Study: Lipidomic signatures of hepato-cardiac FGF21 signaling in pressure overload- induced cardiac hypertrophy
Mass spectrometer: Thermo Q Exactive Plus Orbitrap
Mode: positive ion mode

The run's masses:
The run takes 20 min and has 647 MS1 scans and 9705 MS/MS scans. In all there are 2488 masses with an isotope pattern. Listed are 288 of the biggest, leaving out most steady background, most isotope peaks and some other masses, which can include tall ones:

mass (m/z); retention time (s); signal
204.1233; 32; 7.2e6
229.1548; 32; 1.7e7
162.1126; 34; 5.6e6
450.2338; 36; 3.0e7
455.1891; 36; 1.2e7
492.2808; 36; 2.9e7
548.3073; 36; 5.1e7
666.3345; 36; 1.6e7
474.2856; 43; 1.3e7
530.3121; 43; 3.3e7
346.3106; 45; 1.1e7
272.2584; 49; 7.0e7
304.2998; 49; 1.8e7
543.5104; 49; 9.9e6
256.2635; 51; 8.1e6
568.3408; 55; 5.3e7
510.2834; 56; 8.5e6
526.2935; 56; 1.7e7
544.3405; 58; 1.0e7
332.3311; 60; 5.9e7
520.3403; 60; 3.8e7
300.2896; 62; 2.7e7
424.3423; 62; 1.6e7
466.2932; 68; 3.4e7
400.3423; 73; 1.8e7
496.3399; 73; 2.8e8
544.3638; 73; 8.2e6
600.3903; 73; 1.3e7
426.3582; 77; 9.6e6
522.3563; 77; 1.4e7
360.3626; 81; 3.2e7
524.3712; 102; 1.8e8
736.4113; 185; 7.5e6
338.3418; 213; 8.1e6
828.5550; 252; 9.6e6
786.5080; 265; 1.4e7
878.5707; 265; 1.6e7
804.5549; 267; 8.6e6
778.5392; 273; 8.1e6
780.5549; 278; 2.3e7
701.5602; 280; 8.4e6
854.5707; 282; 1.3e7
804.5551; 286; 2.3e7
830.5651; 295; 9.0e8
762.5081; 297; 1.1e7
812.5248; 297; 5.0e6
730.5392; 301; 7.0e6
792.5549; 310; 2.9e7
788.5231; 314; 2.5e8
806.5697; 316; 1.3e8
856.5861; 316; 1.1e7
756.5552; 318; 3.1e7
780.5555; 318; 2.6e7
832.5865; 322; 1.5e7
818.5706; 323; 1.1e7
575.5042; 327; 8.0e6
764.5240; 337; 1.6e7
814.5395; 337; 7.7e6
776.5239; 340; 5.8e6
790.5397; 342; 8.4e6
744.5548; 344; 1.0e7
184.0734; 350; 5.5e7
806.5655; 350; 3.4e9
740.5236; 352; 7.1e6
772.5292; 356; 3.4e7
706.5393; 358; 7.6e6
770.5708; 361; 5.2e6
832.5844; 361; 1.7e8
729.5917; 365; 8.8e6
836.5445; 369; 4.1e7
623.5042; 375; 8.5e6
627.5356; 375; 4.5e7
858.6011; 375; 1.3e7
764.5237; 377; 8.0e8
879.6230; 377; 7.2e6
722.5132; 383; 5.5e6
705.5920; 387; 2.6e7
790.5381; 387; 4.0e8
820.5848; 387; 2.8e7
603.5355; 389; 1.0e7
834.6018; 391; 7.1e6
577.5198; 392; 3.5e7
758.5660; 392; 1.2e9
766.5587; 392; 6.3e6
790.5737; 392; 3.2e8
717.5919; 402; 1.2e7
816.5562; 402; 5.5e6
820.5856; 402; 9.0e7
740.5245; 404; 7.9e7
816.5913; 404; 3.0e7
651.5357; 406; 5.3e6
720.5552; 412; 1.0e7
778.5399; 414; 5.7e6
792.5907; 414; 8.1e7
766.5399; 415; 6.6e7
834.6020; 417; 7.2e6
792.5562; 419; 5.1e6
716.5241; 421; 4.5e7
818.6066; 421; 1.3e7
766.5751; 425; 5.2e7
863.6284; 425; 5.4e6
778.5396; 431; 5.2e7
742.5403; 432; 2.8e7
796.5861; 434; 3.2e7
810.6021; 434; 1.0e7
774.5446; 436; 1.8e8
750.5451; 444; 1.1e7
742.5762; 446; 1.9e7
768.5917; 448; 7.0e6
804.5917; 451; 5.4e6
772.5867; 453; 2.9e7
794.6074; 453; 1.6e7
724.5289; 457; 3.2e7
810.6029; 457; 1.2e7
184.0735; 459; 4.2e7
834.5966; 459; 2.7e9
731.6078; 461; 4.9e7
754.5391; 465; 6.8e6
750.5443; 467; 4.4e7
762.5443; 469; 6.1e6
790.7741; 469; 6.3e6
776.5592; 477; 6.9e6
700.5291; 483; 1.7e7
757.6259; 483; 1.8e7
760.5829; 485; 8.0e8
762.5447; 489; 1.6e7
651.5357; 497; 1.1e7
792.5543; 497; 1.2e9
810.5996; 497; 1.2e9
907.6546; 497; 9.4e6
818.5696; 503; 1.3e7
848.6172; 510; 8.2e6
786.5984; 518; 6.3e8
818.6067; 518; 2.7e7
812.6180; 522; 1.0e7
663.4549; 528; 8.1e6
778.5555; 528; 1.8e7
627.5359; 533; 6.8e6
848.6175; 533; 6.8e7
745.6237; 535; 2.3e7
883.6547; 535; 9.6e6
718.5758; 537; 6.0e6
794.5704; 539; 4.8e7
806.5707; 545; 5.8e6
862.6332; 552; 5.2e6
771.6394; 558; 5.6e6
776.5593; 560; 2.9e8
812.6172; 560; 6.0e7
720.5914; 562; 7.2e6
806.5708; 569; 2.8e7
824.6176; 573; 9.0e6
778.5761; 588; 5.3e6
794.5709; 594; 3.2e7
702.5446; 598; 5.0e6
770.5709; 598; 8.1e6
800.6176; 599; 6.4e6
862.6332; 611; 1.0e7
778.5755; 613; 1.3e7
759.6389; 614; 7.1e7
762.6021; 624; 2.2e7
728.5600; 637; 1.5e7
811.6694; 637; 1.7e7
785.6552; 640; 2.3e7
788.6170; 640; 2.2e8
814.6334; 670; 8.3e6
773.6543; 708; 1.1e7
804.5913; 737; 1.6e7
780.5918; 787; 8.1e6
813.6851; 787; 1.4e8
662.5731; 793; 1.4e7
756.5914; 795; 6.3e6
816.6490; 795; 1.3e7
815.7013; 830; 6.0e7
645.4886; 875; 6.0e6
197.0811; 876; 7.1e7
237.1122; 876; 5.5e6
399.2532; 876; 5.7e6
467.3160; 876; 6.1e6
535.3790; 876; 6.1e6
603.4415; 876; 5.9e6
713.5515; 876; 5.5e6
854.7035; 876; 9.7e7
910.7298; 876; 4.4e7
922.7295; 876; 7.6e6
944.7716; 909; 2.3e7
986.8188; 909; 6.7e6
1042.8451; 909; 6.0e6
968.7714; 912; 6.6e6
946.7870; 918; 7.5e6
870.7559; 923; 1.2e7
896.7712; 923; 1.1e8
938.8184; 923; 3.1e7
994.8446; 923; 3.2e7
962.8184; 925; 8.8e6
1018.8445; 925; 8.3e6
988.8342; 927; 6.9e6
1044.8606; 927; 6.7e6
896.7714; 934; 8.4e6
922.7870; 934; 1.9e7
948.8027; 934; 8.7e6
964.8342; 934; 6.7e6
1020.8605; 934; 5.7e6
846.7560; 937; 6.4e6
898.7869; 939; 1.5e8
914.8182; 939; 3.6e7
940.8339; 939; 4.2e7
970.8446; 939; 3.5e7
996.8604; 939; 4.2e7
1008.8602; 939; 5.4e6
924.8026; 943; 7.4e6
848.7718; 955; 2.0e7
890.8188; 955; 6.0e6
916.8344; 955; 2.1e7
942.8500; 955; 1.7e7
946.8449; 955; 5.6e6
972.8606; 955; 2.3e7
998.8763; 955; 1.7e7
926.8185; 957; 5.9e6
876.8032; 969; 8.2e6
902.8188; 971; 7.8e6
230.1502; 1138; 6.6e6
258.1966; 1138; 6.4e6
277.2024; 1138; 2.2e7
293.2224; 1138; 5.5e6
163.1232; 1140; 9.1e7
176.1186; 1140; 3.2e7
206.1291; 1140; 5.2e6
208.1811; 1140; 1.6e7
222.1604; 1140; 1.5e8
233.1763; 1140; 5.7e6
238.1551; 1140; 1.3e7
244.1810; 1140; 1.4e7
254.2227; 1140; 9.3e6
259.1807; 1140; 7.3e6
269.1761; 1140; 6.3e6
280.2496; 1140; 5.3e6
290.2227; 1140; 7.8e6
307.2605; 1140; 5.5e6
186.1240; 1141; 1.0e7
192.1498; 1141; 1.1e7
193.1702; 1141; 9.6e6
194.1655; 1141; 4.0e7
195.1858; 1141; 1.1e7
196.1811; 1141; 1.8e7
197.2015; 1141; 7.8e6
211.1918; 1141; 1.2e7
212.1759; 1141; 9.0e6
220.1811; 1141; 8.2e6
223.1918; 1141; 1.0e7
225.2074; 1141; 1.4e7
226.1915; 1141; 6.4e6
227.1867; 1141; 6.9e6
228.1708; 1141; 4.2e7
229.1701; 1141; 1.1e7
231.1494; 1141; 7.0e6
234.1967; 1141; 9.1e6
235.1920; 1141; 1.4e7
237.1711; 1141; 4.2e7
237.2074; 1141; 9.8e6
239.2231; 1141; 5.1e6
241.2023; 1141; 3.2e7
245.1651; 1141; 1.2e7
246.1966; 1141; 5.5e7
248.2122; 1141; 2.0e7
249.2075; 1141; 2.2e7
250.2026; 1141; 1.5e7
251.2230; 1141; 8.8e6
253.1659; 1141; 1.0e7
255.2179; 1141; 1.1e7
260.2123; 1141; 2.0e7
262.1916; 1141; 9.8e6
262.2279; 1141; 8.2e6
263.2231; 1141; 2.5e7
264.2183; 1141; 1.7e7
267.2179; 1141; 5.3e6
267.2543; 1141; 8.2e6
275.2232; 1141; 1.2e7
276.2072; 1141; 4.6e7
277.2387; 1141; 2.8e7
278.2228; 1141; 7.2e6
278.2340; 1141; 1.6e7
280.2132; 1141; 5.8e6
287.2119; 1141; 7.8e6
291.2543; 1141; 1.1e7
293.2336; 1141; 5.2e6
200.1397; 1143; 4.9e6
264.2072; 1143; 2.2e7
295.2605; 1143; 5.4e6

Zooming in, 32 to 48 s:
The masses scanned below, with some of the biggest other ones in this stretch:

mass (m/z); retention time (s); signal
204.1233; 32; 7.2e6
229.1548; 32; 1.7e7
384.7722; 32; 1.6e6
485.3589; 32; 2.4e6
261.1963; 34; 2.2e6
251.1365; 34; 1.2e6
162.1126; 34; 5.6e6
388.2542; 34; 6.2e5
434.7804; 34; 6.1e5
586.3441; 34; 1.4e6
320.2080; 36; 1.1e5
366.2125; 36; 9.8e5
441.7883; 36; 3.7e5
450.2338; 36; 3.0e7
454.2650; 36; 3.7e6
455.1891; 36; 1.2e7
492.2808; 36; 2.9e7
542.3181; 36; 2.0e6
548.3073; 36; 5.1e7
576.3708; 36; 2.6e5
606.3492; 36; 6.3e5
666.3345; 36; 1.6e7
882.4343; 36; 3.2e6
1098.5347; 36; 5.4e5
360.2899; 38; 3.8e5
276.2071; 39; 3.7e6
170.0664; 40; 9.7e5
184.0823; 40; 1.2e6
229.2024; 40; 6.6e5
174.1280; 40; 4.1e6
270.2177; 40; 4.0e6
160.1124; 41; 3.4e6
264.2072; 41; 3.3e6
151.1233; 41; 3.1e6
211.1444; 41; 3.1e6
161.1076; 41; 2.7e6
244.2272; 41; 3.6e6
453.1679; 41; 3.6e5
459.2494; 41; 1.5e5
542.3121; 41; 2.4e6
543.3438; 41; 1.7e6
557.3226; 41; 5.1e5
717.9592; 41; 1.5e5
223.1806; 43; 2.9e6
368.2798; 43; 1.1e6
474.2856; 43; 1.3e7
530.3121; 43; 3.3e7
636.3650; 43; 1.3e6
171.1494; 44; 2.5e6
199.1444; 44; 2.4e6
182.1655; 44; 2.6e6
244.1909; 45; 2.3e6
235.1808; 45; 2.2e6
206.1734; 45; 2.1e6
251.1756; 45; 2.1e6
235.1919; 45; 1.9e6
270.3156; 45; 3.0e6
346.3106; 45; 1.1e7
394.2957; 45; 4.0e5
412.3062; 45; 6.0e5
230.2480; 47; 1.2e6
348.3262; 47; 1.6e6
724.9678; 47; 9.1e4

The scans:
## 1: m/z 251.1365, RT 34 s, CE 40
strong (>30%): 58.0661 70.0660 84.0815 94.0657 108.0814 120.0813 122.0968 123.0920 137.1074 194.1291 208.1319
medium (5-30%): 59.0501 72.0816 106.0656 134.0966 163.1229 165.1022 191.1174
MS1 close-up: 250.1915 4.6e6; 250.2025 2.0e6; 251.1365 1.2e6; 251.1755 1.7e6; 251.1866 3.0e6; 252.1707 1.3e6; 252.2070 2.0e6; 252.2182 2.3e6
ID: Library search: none. No confident formula. Precursor loses HNCO to 208.1319. By mass alone: 123.0920 C7H11N2+, 108.0814 C7H10N+, 94.0657 C6H8N+, 84.0815 C5H10N+, 72.0816 C4H10N+, 70.0660 C4H8N+. Often a marker: 84.0815 (lysine or pipecolate immonium), 70.0660 (proline immonium); isomers are possible. The spectrum may be mixed.

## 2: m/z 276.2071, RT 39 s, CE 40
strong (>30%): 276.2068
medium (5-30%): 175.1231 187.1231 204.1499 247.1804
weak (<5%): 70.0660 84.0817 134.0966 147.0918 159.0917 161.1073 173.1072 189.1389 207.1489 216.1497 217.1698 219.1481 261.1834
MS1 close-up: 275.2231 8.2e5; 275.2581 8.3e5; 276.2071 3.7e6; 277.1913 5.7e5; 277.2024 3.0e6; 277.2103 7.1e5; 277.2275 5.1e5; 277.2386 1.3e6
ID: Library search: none. No confident formula. By mass alone: 84.0817 C5H10N+, 70.0660 C4H8N+. Often a marker: 70.0660 (proline immonium); isomers are possible.

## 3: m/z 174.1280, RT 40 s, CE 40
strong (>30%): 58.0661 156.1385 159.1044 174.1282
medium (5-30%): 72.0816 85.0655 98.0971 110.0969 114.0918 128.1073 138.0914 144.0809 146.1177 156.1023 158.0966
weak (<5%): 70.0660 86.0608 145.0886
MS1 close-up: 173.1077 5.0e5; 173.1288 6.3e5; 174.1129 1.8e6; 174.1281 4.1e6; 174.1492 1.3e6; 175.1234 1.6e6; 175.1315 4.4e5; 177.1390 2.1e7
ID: C12H16N+; most likely C12H15N as [M+H]+. No structure assigned.
Fragment ions: 58.0661 C3H8N+ loss of C9H8; 72.0816 C4H10N+ loss of C8H6; 98.0971 C6H12N+ loss of C6H4; 110.0969 C7H12N+ loss of C5H4; 144.0809 C10H10N+ loss of C2H6; 158.0966 C11H12N+ loss of CH4; 159.1044 C11H13N+•; 174.1282 precursor
Candidates for C12H15N [M+H]+, with the chance of each: 2,3,3,5-tetramethylindole, CC1=Nc2ccc(C)cc2C1(C)C (0.10); other (0.90)

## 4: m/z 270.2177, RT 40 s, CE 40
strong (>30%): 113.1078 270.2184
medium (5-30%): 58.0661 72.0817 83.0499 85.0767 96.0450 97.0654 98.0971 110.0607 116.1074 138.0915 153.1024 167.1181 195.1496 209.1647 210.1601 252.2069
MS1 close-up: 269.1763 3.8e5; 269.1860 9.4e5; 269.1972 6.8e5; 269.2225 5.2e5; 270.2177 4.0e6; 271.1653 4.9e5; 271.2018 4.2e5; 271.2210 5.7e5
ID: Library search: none. No confident formula. Precursor loses H2O to 252.2069. By mass alone: 116.1074 C6H14NO+, 113.1078 C6H13N2+, 110.0607 C6H8NO+, 98.0971 C6H12N+, 97.0654 C6H9O+, 96.0450 C5H6NO+, 85.0767 C4H9N2+, 83.0499 C5H7O+, 72.0817 C4H10N+.

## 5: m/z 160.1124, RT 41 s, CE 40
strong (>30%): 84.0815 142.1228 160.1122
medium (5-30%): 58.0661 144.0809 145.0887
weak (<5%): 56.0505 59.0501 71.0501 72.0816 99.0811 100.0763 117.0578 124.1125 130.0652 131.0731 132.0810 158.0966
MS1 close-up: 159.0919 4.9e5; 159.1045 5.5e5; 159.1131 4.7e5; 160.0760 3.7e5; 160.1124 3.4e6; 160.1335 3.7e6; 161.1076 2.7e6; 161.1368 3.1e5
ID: C11H14N+; most likely C11H13N as [M+H]+. No structure assigned. The spectrum may be mixed.
Fragment ions: 58.0661 C3H8N+ loss of C8H6; 84.0815 C5H10N+ loss of C6H4; 144.0809 C10H10N+ loss of CH4; 145.0887 C10H11N+•; 160.1122 precursor

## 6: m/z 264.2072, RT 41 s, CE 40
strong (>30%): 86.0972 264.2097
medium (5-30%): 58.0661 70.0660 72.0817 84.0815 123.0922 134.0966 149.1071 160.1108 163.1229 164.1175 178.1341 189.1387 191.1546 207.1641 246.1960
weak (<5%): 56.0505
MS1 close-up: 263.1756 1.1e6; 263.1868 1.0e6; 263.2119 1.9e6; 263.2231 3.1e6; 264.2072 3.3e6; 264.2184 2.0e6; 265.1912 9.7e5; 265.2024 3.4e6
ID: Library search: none. No confident formula. By mass alone: 123.0922 C7H11N2+, 86.0972 C5H12N+, 84.0815 C5H10N+, 72.0817 C4H10N+, 70.0660 C4H8N+. Often a marker: 86.0972 (leucine or isoleucine immonium), 84.0815 (lysine or pipecolate immonium), 70.0660 (proline immonium); isomers are possible. The spectrum may be mixed.

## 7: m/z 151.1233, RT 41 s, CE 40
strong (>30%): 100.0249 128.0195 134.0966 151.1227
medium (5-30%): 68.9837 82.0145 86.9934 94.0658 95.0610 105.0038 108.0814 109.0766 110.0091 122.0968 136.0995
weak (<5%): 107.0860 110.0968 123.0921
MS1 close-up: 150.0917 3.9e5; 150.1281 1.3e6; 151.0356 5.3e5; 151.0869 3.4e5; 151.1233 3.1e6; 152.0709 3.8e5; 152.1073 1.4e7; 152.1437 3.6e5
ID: C9H15N2+; most likely C9H14N2 as [M+H]+. No structure assigned.

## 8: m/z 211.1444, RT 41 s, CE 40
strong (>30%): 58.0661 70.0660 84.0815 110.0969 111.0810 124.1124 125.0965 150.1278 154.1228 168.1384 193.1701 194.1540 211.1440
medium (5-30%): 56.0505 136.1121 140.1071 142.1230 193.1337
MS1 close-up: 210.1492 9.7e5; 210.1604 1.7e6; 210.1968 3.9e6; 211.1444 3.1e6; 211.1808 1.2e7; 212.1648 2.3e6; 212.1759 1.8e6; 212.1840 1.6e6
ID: C11H19N2O2+; most likely C11H18N2O2 as [M+H]+. No structure assigned. The spectrum may be mixed.
Fragment ions: 56.0505 C3H6N+ loss of C8H13NO2; 58.0661 C3H8N+ loss of C8H11NO2; 70.0660 C4H8N+ loss of C7H11NO2; 84.0815 C5H10N+ loss of C6H9NO2; 110.0969 C7H12N+ loss of C4H7NO2; 111.0810 C7H11O+ loss of C4H8N2O; 124.1124 C8H14N+ loss of C3H5NO2; 125.0965 C8H13O+ loss of C3H6N2O; 136.1121 C9H14N+ loss of C2H5NO2; 140.1071 C8H14NO+ loss of C3H5NO; 142.1230 C8H16NO+ loss of C3H3NO; 150.1278 C10H16N+ loss of CH3NO2; 154.1228 C9H16NO+ loss of C2H3NO; 168.1384 C10H18NO+ loss of HNCO; 193.1337 C11H17N2O+ loss of H2O; 211.1440 precursor
Candidates for C11H18N2O2 [M+H]+, with the chance of each: 2-[7-(2-oxoethylideneamino)heptylimino]acetaldehyde, O=CC=NCCCCCCCN=CC=O (0.07); 3-methyl-N-(2-oxoazepan-3-yl)but-2-enamide, CC(C)=CC(=O)NC1CCCCNC1=O (0.03); other (0.90)

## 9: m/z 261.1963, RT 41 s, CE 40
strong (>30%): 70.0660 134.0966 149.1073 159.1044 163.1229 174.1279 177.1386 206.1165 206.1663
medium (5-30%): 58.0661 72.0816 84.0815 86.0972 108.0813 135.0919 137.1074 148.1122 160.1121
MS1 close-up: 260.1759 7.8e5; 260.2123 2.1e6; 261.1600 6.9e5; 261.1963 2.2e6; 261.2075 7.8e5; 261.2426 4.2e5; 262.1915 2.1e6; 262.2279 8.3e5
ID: Ion formula probably C16H25N2O+. Another ion of the same compound would help confirm this. The spectrum may be mixed.
Fragment ions: 58.0661 C3H8N+; 70.0660 C4H8N+ loss of C12H17NO; 72.0816 C4H10N+ loss of C12H15NO; 84.0815 C5H10N+ loss of C11H15NO; 86.0972 C5H12N+ loss of C11H13NO; 108.0813 C7H10N+ loss of C9H15NO; 137.1074 C8H13N2+ loss of C8H12O; 148.1122 C10H14N+ loss of C6H11NO; 149.1073 C9H13N2+ loss of C7H12O; 159.1044 C11H13N+•; 160.1121 C11H14N+ loss of C5H11NO; 163.1229 C10H15N2+ loss of C6H10O; 174.1279 C12H16N+ loss of C4H9NO

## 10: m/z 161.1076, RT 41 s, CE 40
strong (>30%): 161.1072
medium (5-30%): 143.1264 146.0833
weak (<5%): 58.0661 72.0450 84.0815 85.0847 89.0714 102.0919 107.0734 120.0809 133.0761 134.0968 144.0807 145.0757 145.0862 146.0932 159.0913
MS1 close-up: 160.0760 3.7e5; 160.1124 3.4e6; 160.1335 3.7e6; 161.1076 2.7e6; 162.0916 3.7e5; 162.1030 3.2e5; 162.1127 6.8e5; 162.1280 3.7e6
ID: Ion formula probably C10H13N2+. The call may need more than this one scan.

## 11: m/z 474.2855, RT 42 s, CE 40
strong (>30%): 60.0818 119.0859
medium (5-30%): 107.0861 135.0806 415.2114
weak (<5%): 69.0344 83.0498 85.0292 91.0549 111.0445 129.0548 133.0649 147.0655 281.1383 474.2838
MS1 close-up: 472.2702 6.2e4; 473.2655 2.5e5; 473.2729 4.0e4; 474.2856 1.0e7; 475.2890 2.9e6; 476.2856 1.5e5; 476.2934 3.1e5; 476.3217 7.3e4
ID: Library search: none. No confident formula. By mass alone: 119.0859 C9H11+, 107.0861 C8H11+.

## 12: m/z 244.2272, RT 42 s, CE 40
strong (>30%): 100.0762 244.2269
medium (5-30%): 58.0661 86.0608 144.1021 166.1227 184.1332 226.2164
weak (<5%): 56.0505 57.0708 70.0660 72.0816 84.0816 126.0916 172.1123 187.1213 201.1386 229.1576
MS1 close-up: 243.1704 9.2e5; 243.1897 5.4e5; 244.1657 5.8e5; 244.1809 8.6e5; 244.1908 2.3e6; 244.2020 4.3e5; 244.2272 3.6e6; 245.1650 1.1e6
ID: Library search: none. Candidate ion formulas, none certain: C14H30NO2+, score 0.84. If right, neutral C14H29NO2, [M+H]+. Assuming C14H30NO2+: fragments: 144.1021 C7H14NO2+, 100.0762 C5H10NO+, 86.0608 C4H8NO+, 70.0660 C4H8N+, 58.0661 C3H8N+, 56.0505 C3H6N+. The spectrum may be mixed.

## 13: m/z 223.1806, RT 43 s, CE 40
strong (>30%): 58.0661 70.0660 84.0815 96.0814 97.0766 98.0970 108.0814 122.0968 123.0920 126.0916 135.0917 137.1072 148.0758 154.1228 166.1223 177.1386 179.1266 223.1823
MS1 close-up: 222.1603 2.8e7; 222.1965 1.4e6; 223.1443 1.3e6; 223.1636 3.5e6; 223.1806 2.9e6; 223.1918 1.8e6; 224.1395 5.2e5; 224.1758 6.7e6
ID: Ion formula probably C13H23N2O+. Another ion of the same compound would help confirm this. The spectrum may be mixed.
Fragment ions: 58.0661 C3H8N+ loss of C10H15NO; 70.0660 C4H8N+ loss of C9H15NO; 84.0815 C5H10N+ loss of C8H13NO; 96.0814 C6H10N+ loss of C7H13NO; 97.0766 C5H9N2+ loss of C8H14O; 98.0970 C6H12N+ loss of C7H11NO; 108.0814 C7H10N+ loss of C6H13NO; 123.0920 C7H11N2+ loss of C6H12O; 126.0916 C7H12NO+ loss of C6H11N; 137.1072 C8H13N2+ loss of C5H10O; 154.1228 C9H16NO+ loss of C4H7N; 177.1386 C11H17N2+ loss of C2H6O; 223.1823 precursor

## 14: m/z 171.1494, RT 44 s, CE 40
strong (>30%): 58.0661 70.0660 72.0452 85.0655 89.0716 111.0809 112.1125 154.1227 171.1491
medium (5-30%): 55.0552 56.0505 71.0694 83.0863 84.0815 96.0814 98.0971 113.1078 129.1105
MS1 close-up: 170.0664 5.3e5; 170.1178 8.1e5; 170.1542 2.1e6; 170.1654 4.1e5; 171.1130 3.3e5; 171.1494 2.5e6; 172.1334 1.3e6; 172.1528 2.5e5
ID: C9H19N2O+; most likely C9H18N2O as [M+H]+. No structure assigned.
Fragment ions: 55.0552 C4H7+ loss of C5H12N2O; 56.0505 C3H6N+ loss of C6H13NO; 58.0661 C3H8N+ loss of C6H11NO; 70.0660 C4H8N+ loss of C5H11NO; 72.0452 C3H6NO+ loss of C6H13N; 83.0863 C6H11+ loss of C3H8N2O; 84.0815 C5H10N+ loss of C4H9NO; 85.0655 C5H9O+ loss of C4H10N2; 89.0716 C3H9N2O+ loss of C6H10; 96.0814 C6H10N+ loss of C3H9NO; 98.0971 C6H12N+ loss of C3H7NO; 111.0809 C7H11O+ loss of C2H8N2; 112.1125 C7H14N+ loss of C2H5NO; 113.1078 C6H13N2+ loss of C3H6O; 154.1227 C9H16NO+ loss of NH3; 171.1491 precursor

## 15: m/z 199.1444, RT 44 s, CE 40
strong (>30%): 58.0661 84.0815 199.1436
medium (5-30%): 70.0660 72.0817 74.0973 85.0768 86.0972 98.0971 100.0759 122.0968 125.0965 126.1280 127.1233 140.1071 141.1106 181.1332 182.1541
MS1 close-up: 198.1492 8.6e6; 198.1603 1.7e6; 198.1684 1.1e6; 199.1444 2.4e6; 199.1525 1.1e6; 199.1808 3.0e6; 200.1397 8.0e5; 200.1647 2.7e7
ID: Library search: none. No confident formula. By mass alone: 127.1233 C7H15N2+, 126.1280 C8H16N+, 125.0965 C8H13O+, 100.0759 C5H10NO+, 98.0971 C6H12N+, 86.0972 C5H12N+, 85.0768 C4H9N2+, 84.0815 C5H10N+, 74.0973 C4H12N+, 72.0817 C4H10N+, 70.0660 C4H8N+. Often a marker: 86.0972 (leucine or isoleucine immonium), 84.0815 (lysine or pipecolate immonium), 70.0660 (proline immonium); isomers are possible. The spectrum may be mixed.

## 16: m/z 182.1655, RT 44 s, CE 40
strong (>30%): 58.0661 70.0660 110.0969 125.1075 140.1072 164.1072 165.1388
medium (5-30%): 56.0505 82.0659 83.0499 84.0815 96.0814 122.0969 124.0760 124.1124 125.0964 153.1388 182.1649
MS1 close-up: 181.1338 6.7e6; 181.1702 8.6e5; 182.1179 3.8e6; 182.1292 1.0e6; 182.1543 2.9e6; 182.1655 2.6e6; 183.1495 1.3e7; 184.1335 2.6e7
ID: C10H20N3+; most likely C10H19N3 as [M+H]+. No structure assigned. The spectrum may be mixed.
Fragment ions: 56.0505 C3H6N+ loss of C7H14N2; 58.0661 C3H8N+ loss of C7H12N2; 70.0660 C4H8N+ loss of C6H12N2; 82.0659 C5H8N+ loss of C5H12N2; 84.0815 C5H10N+ loss of C5H10N2; 96.0814 C6H10N+ loss of C4H10N2; 110.0969 C7H12N+ loss of C3H8N2; 124.1124 C8H14N+ loss of C2H6N2; 125.1075 C7H13N2+ loss of C3H7N; 153.1388 C9H17N2+ loss of CH3N; 165.1388 C10H17N2+ loss of NH3; 182.1649 precursor

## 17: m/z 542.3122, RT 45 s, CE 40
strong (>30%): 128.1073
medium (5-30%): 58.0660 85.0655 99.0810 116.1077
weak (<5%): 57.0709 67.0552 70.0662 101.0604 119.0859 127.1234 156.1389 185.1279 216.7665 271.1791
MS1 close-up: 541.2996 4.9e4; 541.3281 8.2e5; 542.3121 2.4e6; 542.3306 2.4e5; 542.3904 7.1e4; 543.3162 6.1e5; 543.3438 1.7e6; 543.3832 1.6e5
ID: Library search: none. Candidate ion formulas, none certain: C31H44NO7+, score 0.83. Assuming C31H44NO7+: fragment formulas: 128.1073 C7H14NO+, 119.0859 C9H11+, 116.1077 C6H14NO+, 101.0604 C5H9O2+, 99.0810 C6H11O+, 85.0655 C5H9O+, 58.0660 C3H8N+, 57.0709 C4H9+.

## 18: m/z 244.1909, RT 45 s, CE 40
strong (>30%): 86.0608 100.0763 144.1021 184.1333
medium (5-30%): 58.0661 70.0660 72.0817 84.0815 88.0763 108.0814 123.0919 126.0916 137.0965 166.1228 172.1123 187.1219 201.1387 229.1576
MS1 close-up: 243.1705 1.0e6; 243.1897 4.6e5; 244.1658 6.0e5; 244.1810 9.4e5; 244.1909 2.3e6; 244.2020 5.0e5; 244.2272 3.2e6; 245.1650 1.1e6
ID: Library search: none. No confident formula. By mass alone: 126.0916 C7H12NO+, 100.0763 C5H10NO+, 88.0763 C4H10NO+, 86.0608 C4H8NO+, 84.0815 C5H10N+, 72.0817 C4H10N+, 70.0660 C4H8N+. The spectrum may be mixed.

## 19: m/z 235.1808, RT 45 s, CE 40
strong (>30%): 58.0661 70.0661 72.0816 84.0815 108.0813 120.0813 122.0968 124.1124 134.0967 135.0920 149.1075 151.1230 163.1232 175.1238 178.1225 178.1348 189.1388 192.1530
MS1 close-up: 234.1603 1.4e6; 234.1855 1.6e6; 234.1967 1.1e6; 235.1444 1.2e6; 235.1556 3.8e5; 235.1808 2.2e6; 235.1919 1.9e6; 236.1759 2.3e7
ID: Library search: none. No confident formula. Precursor loses C2H6O to 189.1388. By mass alone: 124.1124 C8H14N+, 108.0813 C7H10N+, 84.0815 C5H10N+, 72.0816 C4H10N+, 70.0661 C4H8N+. Often a marker: 84.0815 (lysine or pipecolate immonium), 70.0661 (proline immonium); isomers are possible. The spectrum may be mixed.

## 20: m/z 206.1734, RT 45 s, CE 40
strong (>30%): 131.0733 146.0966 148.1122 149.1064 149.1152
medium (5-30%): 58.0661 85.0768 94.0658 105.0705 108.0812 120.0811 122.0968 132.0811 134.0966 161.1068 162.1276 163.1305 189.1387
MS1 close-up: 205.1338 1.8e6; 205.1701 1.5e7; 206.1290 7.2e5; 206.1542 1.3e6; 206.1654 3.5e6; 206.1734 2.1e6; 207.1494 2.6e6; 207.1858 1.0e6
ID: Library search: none. No confident formula. The spectrum may be mixed.

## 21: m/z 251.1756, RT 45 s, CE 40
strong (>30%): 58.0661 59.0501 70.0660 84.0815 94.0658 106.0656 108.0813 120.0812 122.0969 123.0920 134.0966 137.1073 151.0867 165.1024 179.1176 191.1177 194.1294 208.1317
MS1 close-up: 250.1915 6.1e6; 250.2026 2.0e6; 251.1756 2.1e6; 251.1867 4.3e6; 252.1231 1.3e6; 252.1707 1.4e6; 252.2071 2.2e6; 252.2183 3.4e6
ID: Ion formula probably C14H23N2O2+. The call may need more than this one scan. The spectrum may be mixed.
Fragment ions: 58.0661 C3H8N+ loss of C11H15NO2; 59.0501 C3H7O+ loss of C11H16N2O; 70.0660 C4H8N+ loss of C10H15NO2; 84.0815 C5H10N+ loss of C9H13NO2; 94.0658 C6H8N+ loss of C8H15NO2; 106.0656 C7H8N+ loss of C7H15NO2; 108.0813 C7H10N+ loss of C7H13NO2; 123.0920 C7H11N2+ loss of C7H12O2; 137.1073 C8H13N2+ loss of C6H10O2; 151.0867 C8H11N2O+ loss of C6H12O; 165.1024 C9H13N2O+ loss of C5H10O

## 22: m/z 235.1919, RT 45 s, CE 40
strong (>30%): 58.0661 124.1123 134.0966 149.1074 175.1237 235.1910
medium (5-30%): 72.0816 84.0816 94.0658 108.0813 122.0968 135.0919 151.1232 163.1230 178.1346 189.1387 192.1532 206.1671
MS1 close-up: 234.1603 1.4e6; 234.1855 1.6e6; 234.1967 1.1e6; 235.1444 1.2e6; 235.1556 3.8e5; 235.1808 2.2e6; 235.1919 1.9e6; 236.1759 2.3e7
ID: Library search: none. No confident formula. By mass alone: 124.1123 C8H14N+, 108.0813 C7H10N+, 94.0658 C6H8N+, 84.0816 C5H10N+, 72.0816 C4H10N+. Often a marker: 84.0816 (lysine or pipecolate immonium); isomers are possible. The spectrum may be mixed.

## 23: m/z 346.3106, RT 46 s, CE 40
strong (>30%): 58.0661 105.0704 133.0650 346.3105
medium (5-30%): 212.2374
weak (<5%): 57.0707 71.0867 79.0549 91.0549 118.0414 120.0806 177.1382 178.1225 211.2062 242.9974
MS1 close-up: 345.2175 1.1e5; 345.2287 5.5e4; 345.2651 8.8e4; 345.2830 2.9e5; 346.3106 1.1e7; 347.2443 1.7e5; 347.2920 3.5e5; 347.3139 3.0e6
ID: C23H40NO+; most likely C23H40NO as [M]+. No structure assigned.
Fragment ions: 58.0661 C3H8N+; 105.0704 C8H9+; 133.0650 C9H9O+; 346.3105 precursor
Candidates for C23H40NO [M]+, with the chance of each: CCCCCCCCCCCC[N+](C)(C)Cc1ccc(C(C)=O)cc1 (in silico) (0.20); dodecyl-dimethyl-[(2R)-1-oxo-1-phenylpropan-2-yl]azanium, CCCCCCCCCCCC[N+](C)(C)C(C)C(=O)c1ccccc1 (0.03); other (0.77)

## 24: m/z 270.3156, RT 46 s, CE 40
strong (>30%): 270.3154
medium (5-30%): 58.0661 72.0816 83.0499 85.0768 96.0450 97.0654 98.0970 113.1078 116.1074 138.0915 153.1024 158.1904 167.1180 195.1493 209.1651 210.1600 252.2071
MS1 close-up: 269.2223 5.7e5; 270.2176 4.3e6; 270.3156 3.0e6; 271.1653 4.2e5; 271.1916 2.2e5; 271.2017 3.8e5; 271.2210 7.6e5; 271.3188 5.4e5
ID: Ion formula C18H40N+; adduct and structure open. A better scan would help confirm this. The spectrum may be mixed.

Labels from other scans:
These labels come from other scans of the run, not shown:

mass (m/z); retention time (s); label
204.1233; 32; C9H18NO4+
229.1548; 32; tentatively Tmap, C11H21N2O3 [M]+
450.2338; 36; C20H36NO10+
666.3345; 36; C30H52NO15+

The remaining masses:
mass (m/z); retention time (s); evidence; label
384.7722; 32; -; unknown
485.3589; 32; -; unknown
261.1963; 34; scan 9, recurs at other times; tentatively C16H25N2O+ (the spectrum may be mixed) (perhaps background, or a peak's tail)
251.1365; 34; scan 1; unknown
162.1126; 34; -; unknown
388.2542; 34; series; probably an ethoxylated polymer, one of a series with steps of C2H4O
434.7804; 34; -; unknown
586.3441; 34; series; probably an ethoxylated polymer, one of a series with steps of C2H4O
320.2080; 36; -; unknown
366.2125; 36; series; probably an ethoxylated polymer, one of a series with steps of C2H4O
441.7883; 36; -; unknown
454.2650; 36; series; probably an ethoxylated polymer, one of a series with steps of C2H4O
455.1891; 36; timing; probably [M+Na]+ of the molecule that gives 450.2338 (C20H32O10)
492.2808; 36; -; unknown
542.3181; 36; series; probably an ethoxylated polymer, one of a series with steps of C2H4O
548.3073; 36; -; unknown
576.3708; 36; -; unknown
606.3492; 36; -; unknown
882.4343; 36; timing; probably [2M+NH4]+ of the molecule that gives 450.2338 (C20H32O10)
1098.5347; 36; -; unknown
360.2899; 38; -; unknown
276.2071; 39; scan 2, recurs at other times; unknown (perhaps background, or a peak's tail)
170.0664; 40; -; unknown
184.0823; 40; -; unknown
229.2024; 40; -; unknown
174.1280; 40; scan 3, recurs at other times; probably C12H15N [M+H]+ (perhaps background, or a peak's tail)
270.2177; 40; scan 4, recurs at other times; unknown (perhaps background, or a peak's tail)
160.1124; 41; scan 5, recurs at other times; probably C11H13N [M+H]+ (the spectrum may be mixed) (perhaps background, or a peak's tail)
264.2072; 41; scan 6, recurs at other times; unknown (perhaps background, or a peak's tail)
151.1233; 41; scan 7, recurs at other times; probably C9H14N2 [M+H]+ (perhaps background, or a peak's tail)
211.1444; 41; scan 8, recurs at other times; probably C11H18N2O2 [M+H]+ (the spectrum may be mixed) (perhaps background, or a peak's tail)
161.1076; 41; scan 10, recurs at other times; tentatively C10H13N2+ (perhaps background, or a peak's tail)
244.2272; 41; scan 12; unknown
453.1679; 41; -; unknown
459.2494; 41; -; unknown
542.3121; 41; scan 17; unknown
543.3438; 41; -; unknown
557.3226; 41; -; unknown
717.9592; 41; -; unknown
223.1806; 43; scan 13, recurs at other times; tentatively C13H23N2O+ (the spectrum may be mixed) (perhaps background, or a peak's tail)
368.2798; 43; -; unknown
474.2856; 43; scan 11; unknown
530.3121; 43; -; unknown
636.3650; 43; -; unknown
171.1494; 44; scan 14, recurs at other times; probably C9H18N2O [M+H]+ (perhaps background, or a peak's tail)
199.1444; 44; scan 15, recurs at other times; unknown (perhaps background, or a peak's tail)
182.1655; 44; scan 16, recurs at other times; probably C10H19N3 [M+H]+ (the spectrum may be mixed) (perhaps background, or a peak's tail)
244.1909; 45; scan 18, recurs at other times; unknown (perhaps background, or a peak's tail)
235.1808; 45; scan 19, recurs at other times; unknown (perhaps background, or a peak's tail)
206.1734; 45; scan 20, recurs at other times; unknown (perhaps background, or a peak's tail)
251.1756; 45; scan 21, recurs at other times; tentatively C14H23N2O2+ (the spectrum may be mixed) (perhaps background, or a peak's tail)
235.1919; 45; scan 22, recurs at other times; unknown (perhaps background, or a peak's tail)
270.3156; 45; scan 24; probably C18H40N+ (the spectrum may be mixed)
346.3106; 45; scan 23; probably C23H40NO [M]+
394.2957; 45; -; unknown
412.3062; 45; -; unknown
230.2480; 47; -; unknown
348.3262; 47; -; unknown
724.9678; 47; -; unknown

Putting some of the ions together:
- At 36 s, 3 masses probably come from one molecule, C20H32O10: 450.2338 [M+NH4]+, 455.1891 [M+Na]+ and 882.4343 [2M+NH4]+.